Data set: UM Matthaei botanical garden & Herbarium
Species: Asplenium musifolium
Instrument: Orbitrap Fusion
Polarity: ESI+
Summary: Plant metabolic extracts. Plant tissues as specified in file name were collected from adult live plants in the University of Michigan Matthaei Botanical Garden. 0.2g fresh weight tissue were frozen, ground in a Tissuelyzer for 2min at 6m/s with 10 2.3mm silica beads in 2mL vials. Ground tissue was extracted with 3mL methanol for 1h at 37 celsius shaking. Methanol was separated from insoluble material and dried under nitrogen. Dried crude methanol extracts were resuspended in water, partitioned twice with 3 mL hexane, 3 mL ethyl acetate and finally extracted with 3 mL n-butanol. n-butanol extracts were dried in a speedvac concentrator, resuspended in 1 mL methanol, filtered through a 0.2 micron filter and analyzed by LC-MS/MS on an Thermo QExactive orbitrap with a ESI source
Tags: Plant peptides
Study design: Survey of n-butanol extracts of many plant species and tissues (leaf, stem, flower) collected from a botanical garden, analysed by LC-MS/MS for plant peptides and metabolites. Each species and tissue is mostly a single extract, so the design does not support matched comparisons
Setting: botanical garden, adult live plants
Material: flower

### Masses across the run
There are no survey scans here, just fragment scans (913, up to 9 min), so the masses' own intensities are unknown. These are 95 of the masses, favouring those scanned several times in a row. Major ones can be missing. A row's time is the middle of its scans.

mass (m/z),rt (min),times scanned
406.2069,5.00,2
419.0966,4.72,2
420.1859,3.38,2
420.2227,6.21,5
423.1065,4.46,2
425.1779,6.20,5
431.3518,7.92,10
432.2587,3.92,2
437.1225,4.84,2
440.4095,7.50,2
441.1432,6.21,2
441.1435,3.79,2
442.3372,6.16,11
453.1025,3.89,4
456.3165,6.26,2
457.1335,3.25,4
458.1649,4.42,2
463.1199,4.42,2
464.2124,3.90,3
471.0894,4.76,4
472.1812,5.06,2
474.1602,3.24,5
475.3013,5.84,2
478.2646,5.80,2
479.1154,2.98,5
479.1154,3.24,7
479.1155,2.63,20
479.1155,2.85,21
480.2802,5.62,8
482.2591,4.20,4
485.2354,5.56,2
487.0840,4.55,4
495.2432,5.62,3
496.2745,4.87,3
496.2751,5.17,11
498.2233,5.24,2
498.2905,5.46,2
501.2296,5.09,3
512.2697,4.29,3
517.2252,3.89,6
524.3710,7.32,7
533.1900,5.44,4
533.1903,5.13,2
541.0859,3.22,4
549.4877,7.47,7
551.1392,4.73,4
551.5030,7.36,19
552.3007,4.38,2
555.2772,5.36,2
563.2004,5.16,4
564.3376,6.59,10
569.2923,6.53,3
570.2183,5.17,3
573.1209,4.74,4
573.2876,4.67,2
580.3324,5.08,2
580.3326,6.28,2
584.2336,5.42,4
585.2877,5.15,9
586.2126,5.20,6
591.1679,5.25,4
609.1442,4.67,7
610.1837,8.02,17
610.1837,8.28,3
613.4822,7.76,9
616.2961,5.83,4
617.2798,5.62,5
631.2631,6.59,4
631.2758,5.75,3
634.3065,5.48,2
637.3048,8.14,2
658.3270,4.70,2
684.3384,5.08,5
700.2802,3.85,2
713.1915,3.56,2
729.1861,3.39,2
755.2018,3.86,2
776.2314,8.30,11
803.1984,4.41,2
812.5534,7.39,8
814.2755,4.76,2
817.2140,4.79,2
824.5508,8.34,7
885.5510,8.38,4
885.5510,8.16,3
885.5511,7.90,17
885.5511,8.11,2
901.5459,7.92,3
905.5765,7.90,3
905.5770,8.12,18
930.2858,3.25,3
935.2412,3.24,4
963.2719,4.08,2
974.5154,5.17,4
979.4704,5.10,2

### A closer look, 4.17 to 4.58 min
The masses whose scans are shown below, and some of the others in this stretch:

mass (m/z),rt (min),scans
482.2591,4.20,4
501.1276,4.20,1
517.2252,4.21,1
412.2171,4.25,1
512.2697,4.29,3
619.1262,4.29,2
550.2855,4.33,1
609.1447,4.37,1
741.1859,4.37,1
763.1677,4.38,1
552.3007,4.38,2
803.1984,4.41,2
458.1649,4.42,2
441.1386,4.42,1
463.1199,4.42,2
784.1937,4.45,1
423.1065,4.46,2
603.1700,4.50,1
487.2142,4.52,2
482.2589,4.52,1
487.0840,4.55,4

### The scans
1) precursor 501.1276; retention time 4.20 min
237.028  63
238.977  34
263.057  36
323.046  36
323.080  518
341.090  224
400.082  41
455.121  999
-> Losses from the precursor: CH2O2 to 455.121. Tentative formulas, best first: C21H26ClN2O10+ 0.13. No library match.

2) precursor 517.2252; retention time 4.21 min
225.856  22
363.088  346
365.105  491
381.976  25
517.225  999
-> Ion formula probably C22H38NaO12+.

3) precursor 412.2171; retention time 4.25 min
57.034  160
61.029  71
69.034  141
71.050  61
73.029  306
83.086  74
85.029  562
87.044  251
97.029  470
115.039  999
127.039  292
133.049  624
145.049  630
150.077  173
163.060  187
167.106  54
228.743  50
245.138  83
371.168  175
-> [M+NH4]+ of C17H30O10; a weak lead is CC(C)=CCCOC1OC(COC2OCC(O)(CO)C2O)C(O)C(O)C1O or something close to it. Class: Fatty Acyls.

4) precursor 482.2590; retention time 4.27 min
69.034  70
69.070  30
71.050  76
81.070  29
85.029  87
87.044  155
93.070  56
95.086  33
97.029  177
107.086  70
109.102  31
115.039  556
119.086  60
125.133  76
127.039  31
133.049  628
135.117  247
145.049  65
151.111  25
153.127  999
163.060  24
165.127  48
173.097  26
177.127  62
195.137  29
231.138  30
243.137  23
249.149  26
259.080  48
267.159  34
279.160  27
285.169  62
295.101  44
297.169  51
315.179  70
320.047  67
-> C21H40NO11+; most likely C21H36O11 as [M+NH4]+. No structure assigned.

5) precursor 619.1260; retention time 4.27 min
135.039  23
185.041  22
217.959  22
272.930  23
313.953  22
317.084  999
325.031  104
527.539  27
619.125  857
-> [M+Na]+ of C26H28O16; a weak lead is Quercetin 3-sambubioside, O=c1c(OC2OC(CO)C(O)C(O)C2OC2OCC(O)C(O)C2O)c(-c2ccc(O)c(O)c2)oc2cc(O)cc(O)c12 or something close to it. Class: Flavonoids.
Ranked candidates for C26H28O16 [M+Na]+: Quercetin 3-sambubioside, O=c1c(OC2OC(CO)C(O)C(O)C2OC2OCC(O)C(O)C2O)c(-c2ccc(O)c(O)c2)oc2cc(O)cc(O)c12, p=0.29 | Quercetin-3-O-vicianoside, O=c1c(OC2OC(COC3OCC(O)C(O)C3O)C(O)C(O)C2O)c(-c2ccc(O)c(O)c2)oc2cc(O)cc(O)c12, p=0.05 | none of these, p=0.66

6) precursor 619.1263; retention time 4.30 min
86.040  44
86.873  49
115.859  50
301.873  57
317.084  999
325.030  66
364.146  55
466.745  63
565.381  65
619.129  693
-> Ion formula probably C26H28NaO16+.
Ranked candidates for C26H28O16 [M+Na]+: O=c1c(OC2OC(COC3OCC(O)(CO)C3O)C(O)C(O)C2O)c(-c2ccc(O)c(O)c2)oc2cc(O)cc(O)c12, p=0.11 | Quercetin 3-sambubioside, O=c1c(OC2OC(CO)C(O)C(O)C2OC2OCC(O)C(O)C2O)c(-c2ccc(O)c(O)c2)oc2cc(O)cc(O)c12, p=0.07 | O=c1c(O)c(-c2ccc(O)c(O)c2)oc2cc(OC3OC(CO)C(O)C(OC4OCC(O)C(O)C4O)C3O)cc(O)c12, p=0.07 | O=c1c(O)c(-c2ccc(O)c(O)c2)oc2cc(OC3OC(COC4OCC(O)C(O)C4O)C(O)C(O)C3O)cc(O)c12, p=0.07 | none of these, p=0.68

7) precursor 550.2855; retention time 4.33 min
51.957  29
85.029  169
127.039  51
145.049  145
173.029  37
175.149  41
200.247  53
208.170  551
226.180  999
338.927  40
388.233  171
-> Losses from the precursor: C6H10O5 to 388.233, C12H20O10 to 226.180. Ion formula probably C25H44NO12+.

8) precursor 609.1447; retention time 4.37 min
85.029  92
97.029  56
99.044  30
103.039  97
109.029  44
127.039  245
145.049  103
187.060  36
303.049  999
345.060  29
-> [M+H]+ of C27H28O16; a weak lead is CC(O)(CC(=O)O)CC(=O)OCC1OC(Oc2c(-c3ccc(O)c(O)c3)oc3cc(O)cc(O)c3c2=O)C(O)C(O)C1O or something close to it.
Ranked candidates for C27H28O16 [M+H]+: CC(O)(CC(=O)O)CC(=O)OCC1OC(Oc2c(-c3ccc(O)c(O)c3)oc3cc(O)cc(O)c3c2=O)C(O)C(O)C1O, p=0.34 | none of these, p=0.66

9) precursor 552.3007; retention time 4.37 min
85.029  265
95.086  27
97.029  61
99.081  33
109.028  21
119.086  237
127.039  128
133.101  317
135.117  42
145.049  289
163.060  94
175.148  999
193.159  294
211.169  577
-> C25H46NO12+; most likely C25H42O12 as [M+NH4]+. No structure assigned.
Ranked candidates for C25H42O12 [M+NH4]+: 3-hydroxy-beta-ionol 3-[glucosyl-(1->6)-glucoside], CC1=C(C=CC(C)O)C(C)(C)CC(OC2OC(COC3OC(CO)C(O)C(O)C3O)C(O)C(O)C2O)C1, p=0.11 | none of these, p=0.89

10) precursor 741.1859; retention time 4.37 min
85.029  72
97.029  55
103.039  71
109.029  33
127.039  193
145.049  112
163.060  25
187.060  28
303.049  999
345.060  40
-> Ion formula C32H37O20+; adduct and structure open. Class: Flavonoids.

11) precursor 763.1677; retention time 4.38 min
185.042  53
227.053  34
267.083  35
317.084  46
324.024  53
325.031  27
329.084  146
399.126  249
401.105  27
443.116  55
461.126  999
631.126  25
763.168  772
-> C32H36NaO20+; most likely C32H36O20 as [M+Na]+. No structure assigned. Class: Flavonoids.
Ranked candidates for C32H36O20 [M+Na]+: CC(O)(CC(=O)O)CC(=O)OCC1OC(Oc2c(-c3ccc(O)c(O)c3)oc3cc(O)cc(O)c3c2=O)C(OC2OCC(O)(CO)C2O)C(O)C1O (in silico), p=0.10 | none of these, p=0.90

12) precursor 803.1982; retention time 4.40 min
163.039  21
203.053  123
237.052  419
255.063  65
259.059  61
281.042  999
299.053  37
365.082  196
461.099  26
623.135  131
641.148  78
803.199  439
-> Losses from the precursor: C6H12O6 to 623.135. Ion formula probably C37H39O20+. A better scan would help confirm this. Some main peaks are unassigned, so the spectrum may be mixed.

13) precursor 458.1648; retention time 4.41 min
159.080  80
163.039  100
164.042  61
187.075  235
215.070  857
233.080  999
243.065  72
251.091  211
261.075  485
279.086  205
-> C20H28NO11+; most likely C20H24O11 as [M+NH4]+. No structure assigned.

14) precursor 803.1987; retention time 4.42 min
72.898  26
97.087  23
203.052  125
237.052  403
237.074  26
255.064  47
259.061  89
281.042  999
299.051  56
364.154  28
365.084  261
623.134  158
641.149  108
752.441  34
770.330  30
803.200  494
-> Losses from the precursor: C6H10O5 to 641.149, C6H12O6 to 623.134. Ion formula probably C37H39O20+. A better scan would help confirm this.

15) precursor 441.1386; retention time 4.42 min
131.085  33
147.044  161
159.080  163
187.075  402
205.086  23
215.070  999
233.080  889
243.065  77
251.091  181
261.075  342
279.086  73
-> Comes out with scan 13, and the two masses fit one molecule, C20H24O11, as [M+NH4]+ there and [M+H]+ here. The ion is then C20H25O11+.

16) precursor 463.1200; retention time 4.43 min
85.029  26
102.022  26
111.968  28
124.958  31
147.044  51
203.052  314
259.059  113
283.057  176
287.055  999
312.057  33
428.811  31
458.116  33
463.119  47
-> Comes out with scan 13, and the two masses fit one molecule, C20H24O11, as [M+NH4]+ there and [M+Na]+ here. From this scan alone: Losses from the precursor: C6H12O6 to 283.057. Tentative formulas, best first: C17H23N2O13+ 0.56. The first would be C17H22N2O13 as [M+H]+. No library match.

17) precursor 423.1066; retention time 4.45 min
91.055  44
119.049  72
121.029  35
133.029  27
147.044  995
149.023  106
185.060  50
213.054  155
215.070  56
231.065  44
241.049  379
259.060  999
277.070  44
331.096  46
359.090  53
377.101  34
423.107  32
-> Ion formula C23H19O8+; adduct and structure open.

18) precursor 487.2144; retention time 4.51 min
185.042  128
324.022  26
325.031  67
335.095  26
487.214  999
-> Ion formula probably C21H36NaO11+. A better scan would help confirm this.
Ranked candidates for C21H36O11 [M+Na]+: C=CC(C)(CCC=C(C)CO)OC1OC(COC2OCC(O)C(O)C2O)C(O)C(O)C1O, p=0.11 | C=CC(C)(CCC=C(C)CO)OC1OC(COC2OCC(O)(CO)C2O)C(O)C(O)C1O, p=0.03 | none of these, p=0.86

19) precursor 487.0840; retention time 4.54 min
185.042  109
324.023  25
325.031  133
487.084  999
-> Losses from the precursor: C6H10O5 to 325.031. [M+Na]+ of C21H20O12; a weak lead is Hyperoside, O=c1c(OC2OC(CO)C(O)C(O)C2O)c(-c2ccc(O)c(O)c2)oc2cc(O)cc(O)c12 or something close to it. Class: Flavonoids.

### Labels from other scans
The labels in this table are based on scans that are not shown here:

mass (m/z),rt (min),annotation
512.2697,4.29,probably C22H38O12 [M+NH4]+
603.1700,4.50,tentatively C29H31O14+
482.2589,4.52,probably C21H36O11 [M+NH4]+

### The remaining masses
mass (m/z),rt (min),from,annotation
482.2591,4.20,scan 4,probably C21H36O11 [M+NH4]+
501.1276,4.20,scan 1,unknown
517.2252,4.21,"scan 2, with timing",probably [M+Na]+ of the molecule that gives 512.2697 (C22H38O12)
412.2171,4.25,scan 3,"tentatively CC(C)=CCCOC1OC(COC2OCC(O)(CO)C2O)C(O)C(O)C1O or an isomer, C17H30O10 [M+NH4]+"
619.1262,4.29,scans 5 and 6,"tentatively Quercetin 3-sambubioside or an isomer, C26H28O16 [M+Na]+"
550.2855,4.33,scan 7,tentatively C25H44NO12+
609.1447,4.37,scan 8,"tentatively CC(O)(CC(=O)O)CC(=O)OCC1OC(Oc2c(-c3ccc(O)c(O)c3)oc3cc(O)cc(O)c3c2=O)C(O)C(O)C1O or an isomer, C27H28O16 [M+H]+"
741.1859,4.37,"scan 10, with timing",probably [M+H]+ of the molecule that gives 763.1677 (C32H36O20)
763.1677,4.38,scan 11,probably C32H36O20 [M+Na]+
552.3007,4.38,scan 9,probably C25H42O12 [M+NH4]+
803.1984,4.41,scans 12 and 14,tentatively C37H39O20+ (the spectrum may be mixed)
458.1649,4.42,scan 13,probably C20H24O11 [M+NH4]+
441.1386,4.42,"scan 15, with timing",probably [M+H]+ of the molecule that gives 458.1649 (C20H24O11)
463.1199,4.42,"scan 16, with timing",probably [M+Na]+ of the molecule that gives 458.1649 (C20H24O11)
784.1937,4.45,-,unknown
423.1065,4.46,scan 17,C23H19O8+
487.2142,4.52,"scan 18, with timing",probably [M+Na]+ of the molecule that gives 482.2589 (C21H36O11)
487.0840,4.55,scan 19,"tentatively Hyperoside or an isomer, C21H20O12 [M+Na]+"

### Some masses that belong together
- At 4.29 min, 2 masses probably come from one molecule, C22H38O12: 512.2697 [M+NH4]+ and 517.2252 [M+Na]+.
- At 4.38 min, 2 masses probably come from one molecule, C32H36O20: 763.1677 [M+Na]+ and 741.1859 [M+H]+.
- At 4.42 min, 3 masses probably come from one molecule, C20H24O11: 458.1649 [M+NH4]+, 441.1386 [M+H]+ and 463.1199 [M+Na]+.
- At 4.52 min, 2 masses probably come from one molecule, C21H36O11: 482.2589 [M+NH4]+ and 487.2142 [M+Na]+.